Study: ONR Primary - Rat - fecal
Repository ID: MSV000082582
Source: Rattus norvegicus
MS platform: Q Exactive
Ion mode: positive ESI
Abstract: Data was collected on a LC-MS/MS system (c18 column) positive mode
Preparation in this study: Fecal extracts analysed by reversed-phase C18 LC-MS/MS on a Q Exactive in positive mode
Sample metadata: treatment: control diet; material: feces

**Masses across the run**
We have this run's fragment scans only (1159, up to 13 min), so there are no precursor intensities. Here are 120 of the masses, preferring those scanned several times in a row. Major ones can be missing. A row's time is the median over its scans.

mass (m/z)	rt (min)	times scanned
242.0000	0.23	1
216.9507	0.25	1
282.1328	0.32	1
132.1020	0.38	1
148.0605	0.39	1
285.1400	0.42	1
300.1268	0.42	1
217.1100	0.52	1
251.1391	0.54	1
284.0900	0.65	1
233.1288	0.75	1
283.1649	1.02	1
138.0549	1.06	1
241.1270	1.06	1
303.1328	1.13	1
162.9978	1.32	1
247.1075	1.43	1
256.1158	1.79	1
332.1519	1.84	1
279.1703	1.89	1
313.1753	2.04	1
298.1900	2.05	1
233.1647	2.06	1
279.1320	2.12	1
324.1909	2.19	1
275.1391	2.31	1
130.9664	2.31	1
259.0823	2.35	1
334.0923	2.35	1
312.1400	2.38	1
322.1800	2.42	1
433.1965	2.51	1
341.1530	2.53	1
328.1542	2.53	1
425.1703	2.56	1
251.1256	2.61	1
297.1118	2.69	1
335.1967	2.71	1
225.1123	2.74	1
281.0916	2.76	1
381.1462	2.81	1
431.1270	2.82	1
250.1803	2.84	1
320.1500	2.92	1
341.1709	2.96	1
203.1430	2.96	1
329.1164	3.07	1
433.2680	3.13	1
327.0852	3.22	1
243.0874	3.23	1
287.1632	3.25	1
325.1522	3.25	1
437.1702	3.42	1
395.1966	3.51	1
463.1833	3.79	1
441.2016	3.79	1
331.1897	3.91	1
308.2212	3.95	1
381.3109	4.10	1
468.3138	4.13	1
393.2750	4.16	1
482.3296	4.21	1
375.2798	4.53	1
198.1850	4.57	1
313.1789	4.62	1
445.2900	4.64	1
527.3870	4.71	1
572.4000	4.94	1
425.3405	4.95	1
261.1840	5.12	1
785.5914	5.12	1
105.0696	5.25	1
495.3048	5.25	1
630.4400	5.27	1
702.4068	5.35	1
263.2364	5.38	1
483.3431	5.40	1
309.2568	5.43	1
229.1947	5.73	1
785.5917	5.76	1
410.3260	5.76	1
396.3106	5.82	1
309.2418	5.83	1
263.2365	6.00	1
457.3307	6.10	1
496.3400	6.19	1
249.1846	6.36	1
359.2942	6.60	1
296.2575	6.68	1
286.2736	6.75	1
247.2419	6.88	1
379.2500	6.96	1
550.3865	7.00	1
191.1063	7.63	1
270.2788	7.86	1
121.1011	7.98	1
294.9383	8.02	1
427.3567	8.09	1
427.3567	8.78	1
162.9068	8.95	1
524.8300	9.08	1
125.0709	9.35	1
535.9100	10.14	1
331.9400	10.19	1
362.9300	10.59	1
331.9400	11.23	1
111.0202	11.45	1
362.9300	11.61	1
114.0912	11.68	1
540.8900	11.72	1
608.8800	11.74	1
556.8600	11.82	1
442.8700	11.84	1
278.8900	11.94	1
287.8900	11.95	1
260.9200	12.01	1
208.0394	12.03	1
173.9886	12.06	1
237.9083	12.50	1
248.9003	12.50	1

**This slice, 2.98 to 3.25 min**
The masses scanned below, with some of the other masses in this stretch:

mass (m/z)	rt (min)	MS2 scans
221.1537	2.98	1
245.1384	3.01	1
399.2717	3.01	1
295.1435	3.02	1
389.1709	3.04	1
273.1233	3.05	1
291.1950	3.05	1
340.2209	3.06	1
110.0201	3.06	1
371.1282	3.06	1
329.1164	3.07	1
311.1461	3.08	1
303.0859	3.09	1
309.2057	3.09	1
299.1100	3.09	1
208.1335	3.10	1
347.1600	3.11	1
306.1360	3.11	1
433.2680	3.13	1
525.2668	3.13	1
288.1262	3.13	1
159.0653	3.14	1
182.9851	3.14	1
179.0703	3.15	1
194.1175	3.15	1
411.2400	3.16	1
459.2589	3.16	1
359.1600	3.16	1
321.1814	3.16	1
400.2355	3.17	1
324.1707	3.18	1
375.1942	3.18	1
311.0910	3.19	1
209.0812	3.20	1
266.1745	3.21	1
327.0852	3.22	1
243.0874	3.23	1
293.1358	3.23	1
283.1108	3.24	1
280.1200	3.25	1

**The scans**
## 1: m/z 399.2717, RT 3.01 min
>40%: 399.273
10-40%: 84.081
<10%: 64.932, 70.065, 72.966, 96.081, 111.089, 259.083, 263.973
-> Small ions: 96.081 C6H10N+, 84.081 C5H10N+, 70.065 C4H8N+. Often a marker: 84.081 (lysine or pipecolate immonium), 70.065 (proline immonium); isomers are possible. No formula scored well. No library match.

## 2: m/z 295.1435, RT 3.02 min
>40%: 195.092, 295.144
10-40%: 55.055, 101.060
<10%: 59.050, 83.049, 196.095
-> Tentatively 5-(2-phenylbenzimidazol-1-yl)pentanoic acid, O=C(O)CCCCn1c(-c2ccccc2)nc2ccccc21 (C18H18N2O2, [M+H]+). Confidence 0.62.
Possible structures for C18H18N2O2 [M+H]+ (probability):
  5-(2-phenylbenzimidazol-1-yl)pentanoic acid, O=C(O)CCCCn1c(-c2ccccc2)nc2ccccc21, p=62%
  5-(acridin-9-ylamino)pentanoic acid, O=C(O)CCCCNc1c2ccccc2nc2ccccc12, p=3%
  other, p=35%
Fragment ions:
  m/z 295.144 C18H19N2O2+ precursor
  m/z 195.092 C13H11N2+
  m/z 101.060 C5H9O2+
  m/z 83.049 C5H7O+
  m/z 55.055 C4H7+

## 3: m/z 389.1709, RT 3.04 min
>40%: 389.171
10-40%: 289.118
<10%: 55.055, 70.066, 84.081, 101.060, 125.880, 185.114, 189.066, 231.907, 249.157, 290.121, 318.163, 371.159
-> Ion C20H25N2O6+, likely [M+H]+ of C20H24N2O6; structure open. This scan alone may not settle the call. Confidence 0.74.
Fragment ions:
  m/z 389.171 C20H25N2O6+ precursor
  m/z 371.159 C20H23N2O5+ (loss of H2O)
  m/z 289.118 C15H17N2O4+
  m/z 189.066 C10H9N2O2+
  m/z 101.060 C5H9O2+
  m/z 84.081 C5H10N+
  m/z 70.066 C4H8N+
  m/z 55.055 C4H7+

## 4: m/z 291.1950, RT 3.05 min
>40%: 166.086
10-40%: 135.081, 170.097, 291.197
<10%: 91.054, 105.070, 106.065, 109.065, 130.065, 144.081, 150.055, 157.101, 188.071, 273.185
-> The ion is C18H27O3+. This scan alone may not settle the call. Much of the strong signal is not assigned to this ion.

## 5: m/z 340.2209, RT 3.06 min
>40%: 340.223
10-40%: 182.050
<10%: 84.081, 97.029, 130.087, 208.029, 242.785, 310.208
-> Small ions: 130.087 C6H12NO2+, 97.029 C5H5O2+, 84.081 C5H10N+. Often a marker: 84.081 (lysine or pipecolate immonium); isomers are possible. No formula scored well. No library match.

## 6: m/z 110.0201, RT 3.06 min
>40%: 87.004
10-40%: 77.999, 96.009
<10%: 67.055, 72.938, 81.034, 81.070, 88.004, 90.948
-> Likely inorganic or metal-containing ion. This scan alone may not settle the call. Confidence 0.90.

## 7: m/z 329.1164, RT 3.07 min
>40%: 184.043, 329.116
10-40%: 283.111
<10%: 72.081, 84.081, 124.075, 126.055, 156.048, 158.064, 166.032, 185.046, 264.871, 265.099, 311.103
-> Ion formula probably C14H21N2O5S+. Confidence 0.62.
Fragment ions:
  m/z 329.116 C14H21N2O5S+ precursor
  m/z 283.111 C13H19N2O3S+ (loss of CH2O2)
  m/z 184.043 C8H10NO2S+
  m/z 126.055 C6H8NO2+
  m/z 124.075 C7H10NO+
  m/z 72.081 C4H10N+

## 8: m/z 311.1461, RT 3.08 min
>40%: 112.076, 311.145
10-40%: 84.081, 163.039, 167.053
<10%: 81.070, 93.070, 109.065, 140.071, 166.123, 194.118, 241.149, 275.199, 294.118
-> Small ions: 109.065 C7H9O+, 93.070 C7H9+, 84.081 C5H10N+, 81.070 C6H9+. Often a marker: 84.081 (lysine or pipecolate immonium); isomers are possible. No formula scored well. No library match.

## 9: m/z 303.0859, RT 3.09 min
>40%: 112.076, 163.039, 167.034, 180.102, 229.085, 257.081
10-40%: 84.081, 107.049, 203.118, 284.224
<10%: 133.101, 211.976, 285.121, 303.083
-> Mass differences fit CH2O2 to 257.081, C2H2O3 to 229.085. Small ions: 133.101 C10H13+, 112.076 C6H10NO+, 84.081 C5H10N+. Often a marker: 84.081 (lysine or pipecolate immonium); isomers are possible. No formula scored well. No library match.

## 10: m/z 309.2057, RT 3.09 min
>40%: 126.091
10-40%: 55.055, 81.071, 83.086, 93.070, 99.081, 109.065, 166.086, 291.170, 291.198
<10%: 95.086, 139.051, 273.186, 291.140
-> The ion is C18H29O4+. This scan alone may not settle the call.

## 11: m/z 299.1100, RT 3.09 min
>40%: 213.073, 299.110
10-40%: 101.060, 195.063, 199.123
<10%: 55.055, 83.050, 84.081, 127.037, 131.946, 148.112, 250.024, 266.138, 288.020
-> Tentatively 3R-[3R-(3R-Hydroxybutyryloxy)-butyryloxy)buteric acid, CC(O)CC(=O)OC(C)CC(=O)OC(C)CC(=O)O (C12H20O7, [M+Na]+). Confidence 0.64.
Possible structures for C12H20O7 [M+Na]+ (probability):
  3R-[3R-(3R-Hydroxybutyryloxy)-butyryloxy)buteric acid, CC(O)CC(=O)OC(C)CC(=O)OC(C)CC(=O)O, p=64%
  other, p=36%
Fragment ions:
  m/z 299.110 C12H20NaO7+ precursor
  m/z 213.073 C8H14NaO5+ (loss of C4H6O2)
  m/z 195.063 C8H12NaO4+
  m/z 127.037 C4H8NaO3+
  m/z 101.060 C5H9O2+
  m/z 83.050 C5H7O+
  m/z 55.055 C4H7+

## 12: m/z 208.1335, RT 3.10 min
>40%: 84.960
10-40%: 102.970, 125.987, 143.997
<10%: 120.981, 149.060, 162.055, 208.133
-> Ion formula probably C12H18NO2+. Much of the strong signal is not assigned to this ion.

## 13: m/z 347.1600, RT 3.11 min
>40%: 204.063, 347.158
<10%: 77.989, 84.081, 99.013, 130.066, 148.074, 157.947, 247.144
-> Ion formula probably C16H24N2NaO5+. Confidence 0.61.
Fragment ions:
  m/z 347.158 C16H24N2NaO5+ precursor
  m/z 247.144 C14H19N2O2+
  m/z 204.063 C9H11NNaO3+
  m/z 148.074 C7H11NNaO+
  m/z 130.066 C9H8N+
  m/z 84.081 C5H10N+

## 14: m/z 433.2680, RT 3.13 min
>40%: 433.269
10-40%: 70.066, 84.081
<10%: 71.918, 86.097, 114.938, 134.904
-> Small ions: 86.097 C5H12N+, 84.081 C5H10N+, 70.066 C4H8N+. Often a marker: 86.097 (leucine or isoleucine immonium), 84.081 (lysine or pipecolate immonium), 70.066 (proline immonium); isomers are possible. No formula scored well. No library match.

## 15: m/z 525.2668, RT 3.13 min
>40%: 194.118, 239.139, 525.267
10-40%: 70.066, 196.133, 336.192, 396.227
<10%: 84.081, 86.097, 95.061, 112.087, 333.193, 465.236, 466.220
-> Mass differences fit C5H7NO3 to 396.227. Small ions: 112.087 C5H10N3+, 95.061 C5H7N2+, 86.097 C5H12N+, 84.081 C5H10N+, 70.066 C4H8N+. Often a marker: 70.066 (proline immonium); isomers are possible. No formula scored well. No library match.

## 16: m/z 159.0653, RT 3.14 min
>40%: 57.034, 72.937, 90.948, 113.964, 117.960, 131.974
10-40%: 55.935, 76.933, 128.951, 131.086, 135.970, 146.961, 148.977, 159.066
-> Ion formula probably C7H11O4+. This scan alone may not settle the call. Much of the strong signal is not assigned to this ion.

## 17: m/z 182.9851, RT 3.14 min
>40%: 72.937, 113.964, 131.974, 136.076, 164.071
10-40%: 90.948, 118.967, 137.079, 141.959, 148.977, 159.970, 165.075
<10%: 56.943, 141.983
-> Reads as iron adduct ion (FeC5H7N2O2+). This scan alone may not settle the call. Confidence 0.92.

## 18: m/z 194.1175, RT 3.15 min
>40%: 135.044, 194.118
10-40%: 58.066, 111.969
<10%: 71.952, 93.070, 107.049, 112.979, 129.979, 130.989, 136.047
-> Ion C11H16NO2+, likely [M]+ of C11H16NO2; structure open. Confidence 0.80.
Possible structures for C11H16NO2 [M]+ (probability):
  (4-carboxyphenyl)methyl-trimethylazanium, C[N+](C)(C)Cc1ccc(C(=O)O)cc1, p=48%
  (3-carboxyphenyl)methyl-trimethylazanium, C[N+](C)(C)Cc1cccc(C(=O)O)c1, p=3%
  other, p=49%
Fragment ions:
  m/z 194.118 C11H16NO2+ precursor
  m/z 135.044 C8H7O2+ (loss of C3H9N)
  m/z 58.066 C3H8N+

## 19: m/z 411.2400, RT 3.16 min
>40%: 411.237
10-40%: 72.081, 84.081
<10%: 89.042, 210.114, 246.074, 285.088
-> Small ions: 84.081 C5H10N+, 72.081 C4H10N+. Often a marker: 84.081 (lysine or pipecolate immonium); isomers are possible. No formula scored well. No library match.

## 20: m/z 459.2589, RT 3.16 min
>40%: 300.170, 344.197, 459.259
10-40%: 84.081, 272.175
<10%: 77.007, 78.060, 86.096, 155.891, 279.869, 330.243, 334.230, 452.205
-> Small ions: 86.096 C5H12N+, 84.081 C5H10N+. No formula scored well. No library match.

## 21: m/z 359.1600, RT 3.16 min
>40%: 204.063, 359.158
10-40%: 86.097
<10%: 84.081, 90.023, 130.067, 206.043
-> Ion formula probably C17H24N2NaO5+. Confidence 0.62.
Fragment ions:
  m/z 359.158 C17H24N2NaO5+ precursor
  m/z 206.043 C8H9NNaO4+
  m/z 204.063 C9H11NNaO3+
  m/z 86.097 C5H12N+
  m/z 84.081 C5H10N+

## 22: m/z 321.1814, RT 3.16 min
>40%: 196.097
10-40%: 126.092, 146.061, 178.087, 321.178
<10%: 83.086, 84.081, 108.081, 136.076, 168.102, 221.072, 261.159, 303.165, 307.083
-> Ion formula probably C17H25N2O4+. Confidence 0.81.
Fragment ions:
  m/z 321.178 C17H25N2O4+ precursor
  m/z 261.159 C15H21N2O2+ (loss of C2H4O2)
  m/z 196.097 C10H14NO3+
  m/z 178.087 C10H12NO2+
  m/z 168.102 C9H14NO2+
  m/z 146.061 C9H8NO+
  m/z 136.076 C8H10NO+
  m/z 126.092 C7H12NO+
  m/z 108.081 C7H10N+
  m/z 84.081 C5H10N+
  m/z 83.086 C6H11+

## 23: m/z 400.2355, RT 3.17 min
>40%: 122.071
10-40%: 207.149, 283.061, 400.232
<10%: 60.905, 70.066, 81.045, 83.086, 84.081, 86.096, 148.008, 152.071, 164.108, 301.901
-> Ion C21H30N5O3+, likely [M+H]+ of C21H29N5O3; structure open. This scan alone may not settle the call. Confidence 0.77.
Fragment ions:
  m/z 400.232 C21H30N5O3+ precursor
  m/z 207.149 C12H19N2O+
  m/z 164.108 C10H14NO+
  m/z 152.071 C8H10NO2+
  m/z 122.071 C6H8N3+
  m/z 86.096 C5H12N+
  m/z 84.081 C5H10N+
  m/z 81.045 C4H5N2+
  m/z 70.066 C4H8N+

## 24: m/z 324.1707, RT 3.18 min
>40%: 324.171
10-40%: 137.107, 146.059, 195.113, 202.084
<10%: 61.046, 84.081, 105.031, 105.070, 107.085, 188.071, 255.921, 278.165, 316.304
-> Ion formula probably C19H22N3O2+. This scan alone may not settle the call. Confidence 0.81.
Possible structures for C19H21N3O2 [M+H]+ (probability):
  CC(O)C(CCc1cccc2ccccc12)n1cnc(C(N)=O)c1, p=12%
  other, p=88%
Fragment ions:
  m/z 324.171 C19H22N3O2+ precursor
  m/z 278.165 C18H20N3+ (loss of CH2O2)
  m/z 195.113 C10H15N2O2+
  m/z 188.071 C11H10NO2+
  m/z 137.107 C8H13N2+
  m/z 107.085 C8H11+
  m/z 105.070 C8H9+
  m/z 84.081 C5H10N+

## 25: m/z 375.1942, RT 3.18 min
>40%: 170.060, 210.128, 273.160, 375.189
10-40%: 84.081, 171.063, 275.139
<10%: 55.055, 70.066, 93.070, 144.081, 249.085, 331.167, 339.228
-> Small ions: 144.081 C10H10N+, 93.070 C7H9+, 84.081 C5H10N+. Often a marker: 84.081 (lysine or pipecolate immonium); isomers are possible. Ranked ion formulas (unconfirmed): C17H31N2O5S+ 0.25. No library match.

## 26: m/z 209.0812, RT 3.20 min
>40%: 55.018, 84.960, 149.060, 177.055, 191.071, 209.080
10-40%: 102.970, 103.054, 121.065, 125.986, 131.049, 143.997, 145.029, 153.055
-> The ion is C11H13O4+. Confidence 1.00.
Fragment ions:
  m/z 209.080 C11H13O4+ precursor
  m/z 191.071 C11H11O3+ (loss of H2O)
  m/z 177.055 C10H9O3+ (loss of CH4O)
  m/z 153.055 C8H9O3+ (loss of C3H4O)
  m/z 149.060 C9H9O2+ (loss of C2H4O2)
  m/z 145.029 C9H5O2+
  m/z 131.049 C9H7O+ (loss of C2H6O3)
  m/z 121.065 C8H9O+ (loss of C3H4O3)
  m/z 103.054 C8H7+
  m/z 55.018 C3H3O+

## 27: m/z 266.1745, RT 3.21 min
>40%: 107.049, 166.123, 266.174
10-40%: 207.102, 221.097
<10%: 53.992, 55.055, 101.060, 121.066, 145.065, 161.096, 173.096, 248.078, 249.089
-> The ion is C15H24NO3+. Confidence 0.98.
Fragment ions:
  m/z 266.174 C15H24NO3+ precursor
  m/z 207.102 C12H15O3+ (loss of C3H9N)
  m/z 173.096 C12H13O+
  m/z 166.123 C10H16NO+
  m/z 161.096 C11H13O+
  m/z 145.065 C10H9O+
  m/z 121.066 C8H9O+
  m/z 107.049 C7H7O+
  m/z 101.060 C5H9O2+
  m/z 55.055 C4H7+

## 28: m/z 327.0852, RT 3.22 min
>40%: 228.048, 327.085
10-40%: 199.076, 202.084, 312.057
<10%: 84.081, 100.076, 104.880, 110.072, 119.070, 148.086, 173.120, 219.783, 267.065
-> Mass differences fit C2H4O2 to 267.065. Small ions: 119.070 C5H11O3+, 84.081 C5H10N+. No formula scored well. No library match.

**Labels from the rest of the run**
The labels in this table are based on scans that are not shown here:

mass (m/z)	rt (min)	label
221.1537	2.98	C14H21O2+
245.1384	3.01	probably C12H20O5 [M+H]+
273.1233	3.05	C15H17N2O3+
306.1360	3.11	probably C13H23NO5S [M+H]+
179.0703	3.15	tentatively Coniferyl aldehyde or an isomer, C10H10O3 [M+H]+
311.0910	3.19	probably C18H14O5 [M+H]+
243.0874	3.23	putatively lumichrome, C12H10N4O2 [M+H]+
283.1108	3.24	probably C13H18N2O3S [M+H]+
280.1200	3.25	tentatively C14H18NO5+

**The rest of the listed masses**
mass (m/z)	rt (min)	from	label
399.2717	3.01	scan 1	unknown
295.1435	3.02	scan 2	tentatively 5-(2-phenylbenzimidazol-1-yl)pentanoic acid, C18H18N2O2 [M+H]+
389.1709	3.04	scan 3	probably C20H24N2O6 [M+H]+
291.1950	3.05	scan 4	probably C18H27O3+ (the spectrum may be mixed)
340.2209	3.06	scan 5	unknown
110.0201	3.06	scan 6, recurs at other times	probably an inorganic or metal-containing ion (perhaps background, or a peak's tail)
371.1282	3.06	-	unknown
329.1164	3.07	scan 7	tentatively C14H21N2O5S+
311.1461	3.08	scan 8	unknown
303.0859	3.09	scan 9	unknown
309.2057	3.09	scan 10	probably C18H29O4+
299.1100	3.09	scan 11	tentatively 3R-[3R-(3R-Hydroxybutyryloxy)-butyryloxy)buteric acid, C12H20O7 [M+Na]+
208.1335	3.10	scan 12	tentatively C12H18NO2+ (the spectrum may be mixed)
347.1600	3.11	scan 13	tentatively C16H24N2NaO5+
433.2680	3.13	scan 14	unknown
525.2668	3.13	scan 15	unknown
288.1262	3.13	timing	probably [M+H-H2O]+ of the molecule that gives 306.1360 (C13H23NO5S)
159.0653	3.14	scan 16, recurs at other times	tentatively C7H11O4+ (the spectrum may be mixed) (perhaps background, or a peak's tail)
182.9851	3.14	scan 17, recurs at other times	probably an iron adduct ion (perhaps background, or a peak's tail)
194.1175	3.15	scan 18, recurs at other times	probably C11H16NO2 [M]+ (perhaps background, or a peak's tail)
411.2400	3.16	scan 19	unknown
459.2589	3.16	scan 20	unknown
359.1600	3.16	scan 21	tentatively C17H24N2NaO5+
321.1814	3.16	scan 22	tentatively C17H25N2O4+
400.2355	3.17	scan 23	probably C21H29N5O3 [M+H]+
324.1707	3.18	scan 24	tentatively C19H22N3O2+
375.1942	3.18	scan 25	unknown
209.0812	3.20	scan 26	C11H13O4+
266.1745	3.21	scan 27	C15H24NO3+
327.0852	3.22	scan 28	unknown
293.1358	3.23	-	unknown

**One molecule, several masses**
- At 3.11 min, 2 masses probably come from one molecule, C13H23NO5S: 306.1360 [M+H]+ and 288.1262 [M+H-H2O]+.